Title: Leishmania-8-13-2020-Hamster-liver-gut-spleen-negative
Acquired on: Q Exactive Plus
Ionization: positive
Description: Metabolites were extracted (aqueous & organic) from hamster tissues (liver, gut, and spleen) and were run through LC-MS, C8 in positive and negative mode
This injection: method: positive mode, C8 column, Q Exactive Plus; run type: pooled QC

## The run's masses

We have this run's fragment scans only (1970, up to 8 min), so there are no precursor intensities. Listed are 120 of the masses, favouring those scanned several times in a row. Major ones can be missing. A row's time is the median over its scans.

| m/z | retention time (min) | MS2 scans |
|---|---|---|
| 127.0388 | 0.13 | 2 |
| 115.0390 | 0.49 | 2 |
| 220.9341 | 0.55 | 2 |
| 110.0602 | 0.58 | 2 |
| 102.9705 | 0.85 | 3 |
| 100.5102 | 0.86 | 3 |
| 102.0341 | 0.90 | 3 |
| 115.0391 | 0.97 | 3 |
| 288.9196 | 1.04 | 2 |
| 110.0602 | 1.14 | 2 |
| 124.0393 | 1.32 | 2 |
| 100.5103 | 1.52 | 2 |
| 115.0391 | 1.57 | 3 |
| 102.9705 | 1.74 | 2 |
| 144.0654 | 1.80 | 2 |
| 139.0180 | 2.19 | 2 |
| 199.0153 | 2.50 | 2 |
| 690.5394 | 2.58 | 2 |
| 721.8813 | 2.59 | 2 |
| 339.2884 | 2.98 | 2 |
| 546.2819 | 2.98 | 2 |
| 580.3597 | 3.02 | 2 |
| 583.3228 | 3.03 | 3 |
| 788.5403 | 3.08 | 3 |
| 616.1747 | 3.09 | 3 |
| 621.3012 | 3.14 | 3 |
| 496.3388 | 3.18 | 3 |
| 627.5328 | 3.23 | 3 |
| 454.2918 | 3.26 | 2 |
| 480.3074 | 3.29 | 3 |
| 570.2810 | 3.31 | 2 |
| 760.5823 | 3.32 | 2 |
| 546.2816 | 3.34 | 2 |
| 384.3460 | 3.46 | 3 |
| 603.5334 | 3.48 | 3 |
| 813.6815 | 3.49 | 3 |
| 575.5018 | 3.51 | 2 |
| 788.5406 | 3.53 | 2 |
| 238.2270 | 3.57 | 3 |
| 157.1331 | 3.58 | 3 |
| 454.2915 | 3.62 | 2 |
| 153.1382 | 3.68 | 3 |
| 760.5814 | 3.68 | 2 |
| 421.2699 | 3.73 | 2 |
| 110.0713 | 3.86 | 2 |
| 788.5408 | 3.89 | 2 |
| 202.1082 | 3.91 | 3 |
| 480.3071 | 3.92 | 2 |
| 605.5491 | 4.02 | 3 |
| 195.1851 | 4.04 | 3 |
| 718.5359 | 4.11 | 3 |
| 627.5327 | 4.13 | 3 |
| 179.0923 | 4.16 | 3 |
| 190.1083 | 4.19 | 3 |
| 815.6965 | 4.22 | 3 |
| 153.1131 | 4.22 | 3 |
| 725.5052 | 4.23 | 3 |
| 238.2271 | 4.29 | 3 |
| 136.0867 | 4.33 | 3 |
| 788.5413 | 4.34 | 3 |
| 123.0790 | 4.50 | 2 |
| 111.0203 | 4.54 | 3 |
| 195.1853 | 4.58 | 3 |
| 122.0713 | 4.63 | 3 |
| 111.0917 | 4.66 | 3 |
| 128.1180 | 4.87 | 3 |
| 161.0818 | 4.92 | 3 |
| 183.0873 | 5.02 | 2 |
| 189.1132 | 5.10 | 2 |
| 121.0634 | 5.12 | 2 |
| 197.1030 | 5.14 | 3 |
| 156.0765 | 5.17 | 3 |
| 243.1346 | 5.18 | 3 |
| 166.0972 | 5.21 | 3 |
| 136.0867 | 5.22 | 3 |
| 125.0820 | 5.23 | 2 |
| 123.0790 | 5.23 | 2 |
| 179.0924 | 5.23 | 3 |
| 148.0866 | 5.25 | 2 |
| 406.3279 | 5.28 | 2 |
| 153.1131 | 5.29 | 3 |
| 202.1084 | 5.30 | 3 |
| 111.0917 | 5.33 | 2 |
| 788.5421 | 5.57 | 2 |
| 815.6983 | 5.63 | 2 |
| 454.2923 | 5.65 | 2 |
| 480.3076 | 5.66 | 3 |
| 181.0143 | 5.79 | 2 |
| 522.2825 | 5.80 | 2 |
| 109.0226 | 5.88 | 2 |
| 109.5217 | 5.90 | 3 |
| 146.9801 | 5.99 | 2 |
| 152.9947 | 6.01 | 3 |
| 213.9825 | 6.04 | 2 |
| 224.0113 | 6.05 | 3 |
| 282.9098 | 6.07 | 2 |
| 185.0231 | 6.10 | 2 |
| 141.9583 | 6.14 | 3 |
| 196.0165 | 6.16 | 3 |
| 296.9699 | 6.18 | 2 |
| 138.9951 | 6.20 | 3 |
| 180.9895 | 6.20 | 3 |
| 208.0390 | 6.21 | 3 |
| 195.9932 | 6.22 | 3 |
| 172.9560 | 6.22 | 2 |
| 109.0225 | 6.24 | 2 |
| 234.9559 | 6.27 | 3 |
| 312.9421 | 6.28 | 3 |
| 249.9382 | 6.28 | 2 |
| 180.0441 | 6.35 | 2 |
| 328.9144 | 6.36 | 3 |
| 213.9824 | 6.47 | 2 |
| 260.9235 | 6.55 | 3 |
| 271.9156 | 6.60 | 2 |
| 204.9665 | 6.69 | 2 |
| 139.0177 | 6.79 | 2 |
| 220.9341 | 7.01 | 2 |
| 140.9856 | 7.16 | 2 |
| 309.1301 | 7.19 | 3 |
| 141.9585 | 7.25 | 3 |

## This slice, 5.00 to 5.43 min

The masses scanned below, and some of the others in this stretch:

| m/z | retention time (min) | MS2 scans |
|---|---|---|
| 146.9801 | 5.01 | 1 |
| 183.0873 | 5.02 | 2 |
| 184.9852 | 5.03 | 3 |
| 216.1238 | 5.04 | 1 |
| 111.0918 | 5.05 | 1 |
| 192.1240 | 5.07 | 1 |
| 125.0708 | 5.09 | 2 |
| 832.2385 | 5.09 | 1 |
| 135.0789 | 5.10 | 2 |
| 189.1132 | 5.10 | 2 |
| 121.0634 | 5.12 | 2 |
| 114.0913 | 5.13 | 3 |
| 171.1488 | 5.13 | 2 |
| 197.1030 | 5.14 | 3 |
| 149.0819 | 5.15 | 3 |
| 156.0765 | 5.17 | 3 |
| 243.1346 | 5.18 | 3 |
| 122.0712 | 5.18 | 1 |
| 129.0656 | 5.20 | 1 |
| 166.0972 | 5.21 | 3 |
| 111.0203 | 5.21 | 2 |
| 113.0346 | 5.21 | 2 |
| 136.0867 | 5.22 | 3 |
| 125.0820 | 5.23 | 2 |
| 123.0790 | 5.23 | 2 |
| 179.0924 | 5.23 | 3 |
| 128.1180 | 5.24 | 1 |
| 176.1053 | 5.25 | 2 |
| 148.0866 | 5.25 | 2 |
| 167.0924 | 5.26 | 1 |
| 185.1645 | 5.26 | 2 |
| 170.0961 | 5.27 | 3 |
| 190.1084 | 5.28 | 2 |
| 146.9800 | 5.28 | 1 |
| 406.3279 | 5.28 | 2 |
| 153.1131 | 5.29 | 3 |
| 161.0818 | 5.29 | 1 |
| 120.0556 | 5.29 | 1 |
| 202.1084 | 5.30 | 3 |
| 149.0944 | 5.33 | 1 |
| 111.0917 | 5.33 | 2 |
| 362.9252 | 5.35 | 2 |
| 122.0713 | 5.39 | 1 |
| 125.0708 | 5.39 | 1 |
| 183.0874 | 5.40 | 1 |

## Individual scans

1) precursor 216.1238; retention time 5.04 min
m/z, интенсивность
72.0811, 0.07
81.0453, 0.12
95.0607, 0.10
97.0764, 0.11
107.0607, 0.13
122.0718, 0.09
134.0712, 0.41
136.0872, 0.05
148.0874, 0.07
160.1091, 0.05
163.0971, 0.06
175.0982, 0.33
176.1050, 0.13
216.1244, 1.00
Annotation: The ion is C11H14N5+.
Fragment ions:
  72.0811 = C4H10N+
  81.0453 = C4H5N2+
  95.0607 = C5H7N2+
  97.0764 = C5H9N2+
  107.0607 = C6H7N2+
  122.0718 = C6H8N3+ loss of C5H6N2
  134.0712 = C7H8N3+ loss of C4H6N2
  136.0872 = C7H10N3+ loss of C4H4N2
  148.0874 = C8H10N3+ loss of C3H4N2
  175.0982 = C9H11N4+ loss of C2H3N
  216.1244 = C11H14N5+ (precursor)

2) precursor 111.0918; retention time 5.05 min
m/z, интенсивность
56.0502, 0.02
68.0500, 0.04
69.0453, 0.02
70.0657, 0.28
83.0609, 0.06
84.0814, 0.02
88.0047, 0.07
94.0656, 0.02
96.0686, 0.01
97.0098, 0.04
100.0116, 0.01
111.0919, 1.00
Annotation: The ion is C6H11N2+.
Fragment ions:
  56.0502 = C3H6N+ loss of C3H5N
  68.0500 = C4H6N+ loss of C2H5N
  69.0453 = C3H5N2+ loss of C3H6
  70.0657 = C4H8N+ loss of C2H3N
  83.0609 = C4H7N2+ loss of C2H4
  84.0814 = C5H10N+ loss of HCN
  94.0656 = C6H8N+ loss of NH3
  111.0919 = C6H11N2+ (precursor)

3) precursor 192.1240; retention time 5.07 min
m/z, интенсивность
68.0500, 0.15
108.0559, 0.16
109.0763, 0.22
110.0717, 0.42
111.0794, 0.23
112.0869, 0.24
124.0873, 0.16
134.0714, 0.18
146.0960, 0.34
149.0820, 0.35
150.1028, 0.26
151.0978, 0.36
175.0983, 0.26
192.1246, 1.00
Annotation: Ion formula probably C9H14N5+.
Fragment ions:
  68.0500 = C4H6N+
  108.0559 = C5H6N3+ loss of C4H8N2
  109.0763 = C6H9N2+ loss of C3H5N3
  110.0717 = C5H8N3+ loss of C4H6N2
  112.0869 = C5H10N3+ loss of C4H4N2
  124.0873 = C6H10N3+ loss of C3H4N2
  134.0714 = C7H8N3+ loss of C2H6N2
  149.0820 = C7H9N4+ loss of C2H5N
  150.1028 = C8H12N3+ loss of CH2N2
  151.0978 = C7H11N4+ loss of C2H3N
  175.0983 = C9H11N4+ loss of NH3
  192.1246 = C9H14N5+ (precursor)

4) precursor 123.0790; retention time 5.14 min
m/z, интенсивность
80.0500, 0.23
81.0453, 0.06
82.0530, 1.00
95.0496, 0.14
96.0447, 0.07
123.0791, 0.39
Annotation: Fragments with one fitting formula: 95.0496 C6H7O+, 81.0453 C4H5N2+, 80.0500 C5H6N+. No formula scored well. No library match.

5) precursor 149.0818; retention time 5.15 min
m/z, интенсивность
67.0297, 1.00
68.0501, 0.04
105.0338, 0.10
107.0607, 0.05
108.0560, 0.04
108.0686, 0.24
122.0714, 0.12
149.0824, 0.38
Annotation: The ion is C7H9N4+.
Fragment ions:
  67.0297 = C3H3N2+ loss of C4H6N2
  68.0501 = C4H6N+ loss of C3H3N3
  107.0607 = C6H7N2+ loss of CH2N2
  108.0560 = C5H6N3+ loss of C2H3N
  108.0686 = C6H8N2+•
  122.0714 = C6H8N3+ loss of HCN
  149.0824 = C7H9N4+ (precursor)

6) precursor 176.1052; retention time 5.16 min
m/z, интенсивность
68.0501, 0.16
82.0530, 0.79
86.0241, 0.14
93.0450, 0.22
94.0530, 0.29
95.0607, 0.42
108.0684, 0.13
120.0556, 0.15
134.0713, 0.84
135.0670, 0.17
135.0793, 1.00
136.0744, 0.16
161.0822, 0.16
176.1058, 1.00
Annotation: Fragments with one fitting formula: 135.0670 C6H7N4+, 134.0713 C7H8N3+, 120.0556 C6H6N3+, 86.0241 C3H4NO2+, 68.0501 C4H6N+. No formula scored well. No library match.

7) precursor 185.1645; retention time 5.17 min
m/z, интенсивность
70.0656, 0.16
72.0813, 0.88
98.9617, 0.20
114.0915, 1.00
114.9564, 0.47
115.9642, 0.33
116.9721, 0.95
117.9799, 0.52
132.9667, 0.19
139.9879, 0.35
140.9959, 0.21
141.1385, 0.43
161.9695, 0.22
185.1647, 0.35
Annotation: Ion formula probably C10H21N2O+. Some main peaks are unassigned, so the spectrum may be mixed.

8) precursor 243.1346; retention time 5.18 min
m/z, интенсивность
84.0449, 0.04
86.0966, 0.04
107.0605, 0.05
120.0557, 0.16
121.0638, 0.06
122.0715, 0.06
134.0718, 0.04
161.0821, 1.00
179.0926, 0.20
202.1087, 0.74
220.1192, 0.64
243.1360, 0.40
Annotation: The ion is C12H15N6+. This ion alone may not settle the call.
Fragment ions:
  107.0605 = C6H7N2+
  120.0557 = C6H6N3+
  122.0715 = C6H8N3+
  134.0718 = C7H8N3+
  161.0821 = C8H9N4+ loss of C4H6N2
  202.1087 = C10H12N5+ loss of C2H3N
  243.1360 = C12H15N6+ (precursor)

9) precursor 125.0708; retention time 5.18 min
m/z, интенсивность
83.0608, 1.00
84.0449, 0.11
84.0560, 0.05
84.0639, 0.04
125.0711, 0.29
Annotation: Likely formula C6H8N2O ([M+H]+, ion C6H9N2O+).
Fragment ions:
  83.0608 = C4H7N2+ loss of C2H2O
  84.0449 = C4H6NO+ loss of C2H3N
  125.0711 = C6H9N2O+ (precursor)

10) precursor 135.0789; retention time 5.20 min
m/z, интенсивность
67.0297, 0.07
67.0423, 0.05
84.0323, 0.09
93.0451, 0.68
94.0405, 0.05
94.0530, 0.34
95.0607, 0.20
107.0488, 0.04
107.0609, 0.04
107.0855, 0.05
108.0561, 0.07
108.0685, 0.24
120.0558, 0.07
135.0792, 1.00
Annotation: Neutral losses: HCN to 108.0685. Fragments with one fitting formula: 120.0558 C6H6N3+, 108.0561 C5H6N3+, 107.0855 C8H11+, 107.0609 C6H7N2+, 95.0607 C5H7N2+, 93.0451 C5H5N2+, 67.0297 C3H3N2+. No formula scored well. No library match.

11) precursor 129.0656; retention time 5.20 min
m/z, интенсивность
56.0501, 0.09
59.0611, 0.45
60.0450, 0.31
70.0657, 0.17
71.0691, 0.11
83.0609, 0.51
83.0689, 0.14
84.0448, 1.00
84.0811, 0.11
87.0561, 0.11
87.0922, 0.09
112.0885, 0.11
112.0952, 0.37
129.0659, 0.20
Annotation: The ion is C5H9N2O2+. Class: Carboxylic acids and derivatives.
Possible structures for C5H10N2O3 [M+H-H2O]+ (probability):
  Glutamine, NC(=O)CCC(N)C(=O)O (0.31)
  2-acetamido-3-aminopropanoic acid, CC(=O)NC(CN)C(=O)O (0.14)
  CC(=O)NCC(N)C(=O)O (0.06)
  other (0.49)
Fragment ions:
  56.0501 = C3H6N+ loss of C2H3NO2
  59.0611 = C2H7N2+ loss of C3H2O2
  60.0450 = C2H6NO+ loss of C3H3NO
  70.0657 = C4H8N+ loss of CHNO2
  83.0609 = C4H7N2+ loss of CH2O2
  84.0448 = C4H6NO+ loss of CH3NO
  87.0561 = C3H7N2O+ loss of C2H2O
  129.0659 = C5H9N2O2+ (precursor)

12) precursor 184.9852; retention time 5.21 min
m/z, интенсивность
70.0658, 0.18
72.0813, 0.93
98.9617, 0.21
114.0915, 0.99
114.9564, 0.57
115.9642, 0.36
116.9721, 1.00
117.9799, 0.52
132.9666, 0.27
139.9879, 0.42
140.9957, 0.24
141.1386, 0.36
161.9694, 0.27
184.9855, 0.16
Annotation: Neutral losses: CO2 to 140.9957. No formula scored well. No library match.

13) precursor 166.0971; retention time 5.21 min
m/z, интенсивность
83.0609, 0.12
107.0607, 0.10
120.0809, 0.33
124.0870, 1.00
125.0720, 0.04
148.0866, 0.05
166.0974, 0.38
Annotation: Likely formula C8H11N3O ([M+H]+, ion C8H12N3O+).
Fragment ions:
  83.0609 = C4H7N2+ loss of C4H5NO
  107.0607 = C6H7N2+ loss of C2H5NO
  124.0870 = C6H10N3+ loss of C2H2O
  125.0720 = C6H9N2O+ loss of C2H3N
  148.0866 = C8H10N3+ loss of H2O
  166.0974 = C8H12N3O+ (precursor)

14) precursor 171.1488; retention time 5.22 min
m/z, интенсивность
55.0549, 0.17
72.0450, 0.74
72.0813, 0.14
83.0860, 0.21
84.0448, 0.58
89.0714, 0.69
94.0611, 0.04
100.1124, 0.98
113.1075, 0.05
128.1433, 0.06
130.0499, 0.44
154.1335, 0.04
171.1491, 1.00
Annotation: Likely formula C9H18N2O ([M+H]+, ion C9H19N2O+).
Fragment ions:
  55.0549 = C4H7+
  72.0450 = C3H6NO+ loss of C6H13N
  72.0813 = C4H10N+ loss of C5H9NO
  83.0860 = C6H11+ loss of C3H8N2O
  84.0448 = C4H6NO+ loss of C5H13N
  89.0714 = C3H9N2O+ loss of C6H10
  100.1124 = C6H14N+ loss of C3H5NO
  113.1075 = C6H13N2+ loss of C3H6O
  128.1433 = C8H18N+ loss of HNCO
  171.1491 = C9H19N2O+ (precursor)

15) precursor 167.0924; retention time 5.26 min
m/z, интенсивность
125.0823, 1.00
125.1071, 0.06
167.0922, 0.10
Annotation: Ion formula probably C7H11N4O+.
Fragment ions:
  125.0823 = C5H9N4+ loss of C2H2O
  167.0922 = C7H11N4O+ (precursor)

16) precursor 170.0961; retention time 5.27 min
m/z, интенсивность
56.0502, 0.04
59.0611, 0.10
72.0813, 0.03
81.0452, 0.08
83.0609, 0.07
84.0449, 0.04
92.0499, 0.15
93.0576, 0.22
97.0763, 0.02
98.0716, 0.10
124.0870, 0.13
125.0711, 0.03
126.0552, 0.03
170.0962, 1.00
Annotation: The ion is C12H12N+.

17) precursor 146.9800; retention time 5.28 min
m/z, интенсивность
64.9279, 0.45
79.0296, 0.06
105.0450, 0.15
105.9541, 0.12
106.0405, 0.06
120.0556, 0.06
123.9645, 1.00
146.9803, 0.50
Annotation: Likely magnesium adduct ion: MgC2H4N2O2Cl+.

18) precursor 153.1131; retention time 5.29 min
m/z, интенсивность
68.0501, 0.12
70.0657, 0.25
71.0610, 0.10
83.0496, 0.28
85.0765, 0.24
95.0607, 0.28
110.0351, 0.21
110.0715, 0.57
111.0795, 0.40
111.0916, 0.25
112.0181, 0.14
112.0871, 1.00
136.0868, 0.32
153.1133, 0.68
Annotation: The ion is C7H13N4+.
Fragment ions:
  68.0501 = C4H6N+ loss of C3H7N3
  70.0657 = C4H8N+ loss of C3H5N3
  71.0610 = C3H7N2+ loss of C4H6N2
  85.0765 = C4H9N2+ loss of C3H4N2
  95.0607 = C5H7N2+ loss of C2H6N2
  110.0715 = C5H8N3+ loss of C2H5N
  111.0916 = C6H11N2+ loss of CH2N2
  112.0871 = C5H10N3+ loss of C2H3N
  136.0868 = C7H10N3+ loss of NH3
  153.1133 = C7H13N4+ (precursor)

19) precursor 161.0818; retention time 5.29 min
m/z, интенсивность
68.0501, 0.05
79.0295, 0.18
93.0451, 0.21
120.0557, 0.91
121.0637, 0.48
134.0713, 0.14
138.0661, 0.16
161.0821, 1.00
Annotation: The ion is C8H9N4+.
Fragment ions:
  68.0501 = C4H6N+ loss of C4H3N3
  79.0295 = C4H3N2+ loss of C4H6N2
  93.0451 = C5H5N2+ loss of C3H4N2
  120.0557 = C6H6N3+ loss of C2H3N
  121.0637 = C6H7N3+•
  134.0713 = C7H8N3+ loss of HCN
  161.0821 = C8H9N4+ (precursor)

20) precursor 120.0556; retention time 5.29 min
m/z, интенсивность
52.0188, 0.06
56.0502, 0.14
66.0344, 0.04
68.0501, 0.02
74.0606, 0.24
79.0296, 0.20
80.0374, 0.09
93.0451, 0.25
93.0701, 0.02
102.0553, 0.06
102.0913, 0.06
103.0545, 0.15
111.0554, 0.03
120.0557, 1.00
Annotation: The ion is C6H6N3+. Possibly formed in the source.

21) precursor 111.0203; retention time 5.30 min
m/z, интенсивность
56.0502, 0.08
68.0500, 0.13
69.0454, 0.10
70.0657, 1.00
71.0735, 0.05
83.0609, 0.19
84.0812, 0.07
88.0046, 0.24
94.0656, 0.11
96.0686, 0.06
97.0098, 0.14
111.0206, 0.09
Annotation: No formula scored well. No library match.

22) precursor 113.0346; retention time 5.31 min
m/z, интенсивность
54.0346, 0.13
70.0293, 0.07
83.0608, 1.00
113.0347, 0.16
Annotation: Likely formula C4H4N2O2 ([M+H]+, ion C4H5N2O2+). Some main peaks are unassigned, so the spectrum may be mixed.

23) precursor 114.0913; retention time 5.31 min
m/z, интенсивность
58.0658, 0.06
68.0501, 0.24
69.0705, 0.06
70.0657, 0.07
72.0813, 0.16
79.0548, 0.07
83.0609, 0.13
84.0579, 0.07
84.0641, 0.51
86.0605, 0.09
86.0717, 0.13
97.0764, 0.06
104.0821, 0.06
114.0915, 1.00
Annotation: Likely formula C6H11NO ([M+H]+, ion C6H12NO+).

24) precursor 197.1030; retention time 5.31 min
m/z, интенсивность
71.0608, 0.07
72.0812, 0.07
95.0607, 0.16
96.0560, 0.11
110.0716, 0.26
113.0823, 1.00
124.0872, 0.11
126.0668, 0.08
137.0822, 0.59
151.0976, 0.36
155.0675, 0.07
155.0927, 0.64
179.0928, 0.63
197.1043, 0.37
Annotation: Ion formula probably C8H13N4O2+.
Fragment ions:
  71.0608 = C3H7N2+
  72.0812 = C4H10N+
  95.0607 = C5H7N2+
  96.0560 = C4H6N3+
  110.0716 = C5H8N3+ loss of C3H5NO2
  113.0823 = C4H9N4+ loss of C4H4O2
  124.0872 = C6H10N3+ loss of C2H3NO2
  126.0668 = C5H8N3O+ loss of C3H5NO
  137.0822 = C6H9N4+ loss of C2H4O2
  151.0976 = C7H11N4+ loss of CH2O2
  155.0927 = C6H11N4O+ loss of C2H2O
  179.0928 = C8H11N4O+ loss of H2O
  197.1043 = C8H13N4O2+ (precursor)

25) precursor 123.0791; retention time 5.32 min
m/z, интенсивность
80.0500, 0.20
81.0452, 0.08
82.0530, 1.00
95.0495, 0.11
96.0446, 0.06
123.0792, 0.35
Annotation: Neutral losses: C2H4 to 95.0495. Fragments with one fitting formula: 95.0495 C6H7O+, 81.0452 C4H5N2+, 80.0500 C5H6N+. No formula scored well. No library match.

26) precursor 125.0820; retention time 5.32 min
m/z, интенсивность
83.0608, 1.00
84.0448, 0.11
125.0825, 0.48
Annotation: Fragments with one fitting formula: 83.0608 C4H7N2+. Formula candidates: C5H9N4+ 0.62. The first would be C5H8N4 as [M+H]+. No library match.

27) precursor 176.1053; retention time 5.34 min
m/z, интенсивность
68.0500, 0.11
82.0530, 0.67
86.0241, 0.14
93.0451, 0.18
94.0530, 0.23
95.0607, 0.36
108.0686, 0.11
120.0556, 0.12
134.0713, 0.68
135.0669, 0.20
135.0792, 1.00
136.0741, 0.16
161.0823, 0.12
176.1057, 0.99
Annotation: Fragments with one fitting formula: 135.0669 C6H7N4+, 134.0713 C7H8N3+, 120.0556 C6H6N3+, 86.0241 C3H4NO2+, 68.0500 C4H6N+. No formula scored well. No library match.

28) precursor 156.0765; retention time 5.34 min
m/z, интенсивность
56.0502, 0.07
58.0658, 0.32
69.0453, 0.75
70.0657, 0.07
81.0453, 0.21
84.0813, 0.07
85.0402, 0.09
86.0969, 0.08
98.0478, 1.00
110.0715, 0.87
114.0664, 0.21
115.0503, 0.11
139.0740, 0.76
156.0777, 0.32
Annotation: Likely formula C6H9N3O2 ([M+H]+, ion C6H10N3O2+).
Possible structures for C6H9N3O2 [M+H]+ (probability):
  histidine, NC(Cc1c[nH]cn1)C(=O)O (0.35)
  other (0.65)
Fragment ions:
  56.0502 = C3H6N+
  58.0658 = C3H8N+ loss of C3H2N2O2
  69.0453 = C3H5N2+ loss of C3H5NO2
  70.0657 = C4H8N+ loss of C2H2N2O2
  81.0453 = C4H5N2+ loss of C2H5NO2
  84.0813 = C5H10N+ loss of CN2O2
  85.0402 = C3H5N2O+ loss of C3H5NO
  110.0715 = C5H8N3+ loss of CH2O2
  114.0664 = C4H8N3O+ loss of C2H2O
  115.0503 = C4H7N2O2+ loss of C2H3N
  139.0740 = C6H9N3O+•
  156.0777 = C6H10N3O2+ (precursor)

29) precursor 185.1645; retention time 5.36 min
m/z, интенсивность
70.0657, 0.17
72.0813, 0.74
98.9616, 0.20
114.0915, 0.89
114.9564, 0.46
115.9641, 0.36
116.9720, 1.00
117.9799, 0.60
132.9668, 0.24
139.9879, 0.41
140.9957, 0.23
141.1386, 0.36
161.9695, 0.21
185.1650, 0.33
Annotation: Ion formula probably C10H21N2O+. Some main peaks are unassigned, so the spectrum may be mixed.

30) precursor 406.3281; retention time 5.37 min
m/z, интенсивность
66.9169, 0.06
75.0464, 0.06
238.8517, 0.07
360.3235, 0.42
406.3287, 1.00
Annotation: Ion formula probably C23H45NNaO3+.
Possible structures for C23H45NO3 [M+Na]+ (probability):
  11-(dodecanoylamino)undecanoic acid, CCCCCCCCCCCC(=O)NCCCCCCCCCCC(=O)O (0.12)
  Serinolamide A, CCCCCCCCCCCCCC=CCCC(=O)N(C)C(CO)COC (0.03)
  other (0.85)
Fragment ions:
  360.3235 = C22H43NNaO+ loss of CH2O2
  406.3287 = C23H45NNaO3+ (precursor)

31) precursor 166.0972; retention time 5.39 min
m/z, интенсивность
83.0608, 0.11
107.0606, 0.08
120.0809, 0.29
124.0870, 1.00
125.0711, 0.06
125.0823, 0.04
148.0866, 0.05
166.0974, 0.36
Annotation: Likely formula C8H11N3O ([M+H]+, ion C8H12N3O+).
Possible structures for C8H11N3O [M+H]+ (probability):
  N-(4,6-dimethylpyrimidin-2-yl)acetamide, CC(=O)Nc1nc(C)cc(C)n1 (0.10)
  other (0.90)
Fragment ions:
  83.0608 = C4H7N2+ loss of C4H5NO
  107.0606 = C6H7N2+ loss of C2H5NO
  124.0870 = C6H10N3+ loss of C2H2O
  125.0711 = C6H9N2O+ loss of C2H3N
  148.0866 = C8H10N3+ loss of H2O
  166.0974 = C8H12N3O+ (precursor)

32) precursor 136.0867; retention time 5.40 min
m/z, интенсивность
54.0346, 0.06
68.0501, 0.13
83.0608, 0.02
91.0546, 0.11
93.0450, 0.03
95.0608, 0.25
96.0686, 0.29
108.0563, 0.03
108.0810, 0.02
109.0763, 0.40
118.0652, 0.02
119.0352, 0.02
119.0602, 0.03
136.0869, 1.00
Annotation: The ion is C7H10N3+.
Fragment ions:
  54.0346 = C3H4N+ loss of C4H6N2
  68.0501 = C4H6N+ loss of C3H4N2
  83.0608 = C4H7N2+ loss of C3H3N
  93.0450 = C5H5N2+ loss of C2H5N
  95.0608 = C5H7N2+ loss of C2H3N
  108.0563 = C5H6N3+ loss of C2H4
  109.0763 = C6H9N2+ loss of HCN
  119.0602 = C7H7N2+ loss of NH3
  136.0869 = C7H10N3+ (precursor)

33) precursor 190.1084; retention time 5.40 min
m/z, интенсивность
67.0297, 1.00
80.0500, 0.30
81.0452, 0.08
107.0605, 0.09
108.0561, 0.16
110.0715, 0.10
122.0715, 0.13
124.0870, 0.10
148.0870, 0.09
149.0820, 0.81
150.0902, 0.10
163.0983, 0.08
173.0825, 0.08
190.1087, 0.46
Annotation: The ion is C9H12N5+.
Fragment ions:
  67.0297 = C3H3N2+
  80.0500 = C5H6N+
  81.0452 = C4H5N2+
  107.0605 = C6H7N2+ loss of C3H5N3
  108.0561 = C5H6N3+ loss of C4H6N2
  110.0715 = C5H8N3+ loss of C4H4N2
  122.0715 = C6H8N3+ loss of C3H4N2
  124.0870 = C6H10N3+ loss of C3H2N2
  148.0870 = C8H10N3+ loss of CH2N2
  149.0820 = C7H9N4+ loss of C2H3N
  163.0983 = C8H11N4+ loss of HCN
  173.0825 = C9H9N4+ loss of NH3
  190.1087 = C9H12N5+ (precursor)

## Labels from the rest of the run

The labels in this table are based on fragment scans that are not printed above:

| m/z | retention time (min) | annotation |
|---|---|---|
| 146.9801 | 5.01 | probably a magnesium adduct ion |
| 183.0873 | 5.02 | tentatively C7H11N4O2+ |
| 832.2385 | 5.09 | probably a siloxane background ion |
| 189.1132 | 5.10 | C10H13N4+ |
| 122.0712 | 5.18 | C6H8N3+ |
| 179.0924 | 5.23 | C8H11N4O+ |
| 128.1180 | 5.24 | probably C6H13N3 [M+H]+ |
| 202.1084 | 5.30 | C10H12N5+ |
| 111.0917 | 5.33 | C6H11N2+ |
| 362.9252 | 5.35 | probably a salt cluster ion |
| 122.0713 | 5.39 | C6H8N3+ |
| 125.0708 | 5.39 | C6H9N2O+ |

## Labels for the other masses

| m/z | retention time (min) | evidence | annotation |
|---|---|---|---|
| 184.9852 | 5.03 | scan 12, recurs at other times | unknown (perhaps background, or a peak's tail) |
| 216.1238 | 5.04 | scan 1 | C11H14N5+ |
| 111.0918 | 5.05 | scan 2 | C6H11N2+ |
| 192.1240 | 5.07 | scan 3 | tentatively C9H14N5+ |
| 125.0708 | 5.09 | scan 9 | probably C6H8N2O [M+H]+ |
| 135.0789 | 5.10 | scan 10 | unknown |
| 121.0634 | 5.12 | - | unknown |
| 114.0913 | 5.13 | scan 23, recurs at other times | probably C6H11NO [M+H]+ (perhaps background, or a peak's tail) |
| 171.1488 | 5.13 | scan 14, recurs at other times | probably C9H18N2O [M+H]+ (perhaps background, or a peak's tail) |
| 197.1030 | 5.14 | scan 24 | tentatively C8H13N4O2+ |
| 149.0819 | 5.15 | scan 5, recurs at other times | C7H9N4+ (perhaps background, or a peak's tail) |
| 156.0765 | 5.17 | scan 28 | probably C6H9N3O2 [M+H]+ |
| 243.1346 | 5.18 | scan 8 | probably C12H15N6+ |
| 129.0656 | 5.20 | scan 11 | C5H9N2O2+ |
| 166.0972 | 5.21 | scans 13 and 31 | probably C8H11N3O [M+H]+ |
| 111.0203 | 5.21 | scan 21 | unknown |
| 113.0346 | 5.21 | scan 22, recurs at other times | probably C4H4N2O2 [M+H]+ (the spectrum may be mixed) (perhaps background, or a peak's tail) |
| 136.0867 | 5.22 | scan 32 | C7H10N3+ |
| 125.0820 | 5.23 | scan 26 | unknown |
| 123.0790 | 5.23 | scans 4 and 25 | unknown |
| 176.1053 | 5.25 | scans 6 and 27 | unknown |
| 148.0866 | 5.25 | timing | probably [M+H-H2O]+ of the molecule that gives 166.0972 (C8H11N3O) |
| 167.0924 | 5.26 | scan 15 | tentatively C7H11N4O+ |
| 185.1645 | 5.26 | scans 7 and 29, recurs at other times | tentatively C10H21N2O+ (the spectrum may be mixed) (perhaps background, or a peak's tail) |
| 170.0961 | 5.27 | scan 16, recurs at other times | probably C12H12N+ (perhaps background, or a peak's tail) |
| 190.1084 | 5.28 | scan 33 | C9H12N5+ |
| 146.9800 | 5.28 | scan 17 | probably a magnesium adduct ion |
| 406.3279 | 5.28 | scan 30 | tentatively C23H45NNaO3+ |
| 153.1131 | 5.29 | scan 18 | C7H13N4+ |
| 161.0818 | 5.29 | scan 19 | C8H9N4+ |
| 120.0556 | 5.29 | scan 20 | probably C6H6N3+ |
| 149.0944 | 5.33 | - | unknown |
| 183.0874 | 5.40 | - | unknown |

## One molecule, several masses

- At 5.21 min, 2 masses probably come from one molecule, C8H11N3O: 166.0972 [M+H]+ and 148.0866 [M+H-H2O]+.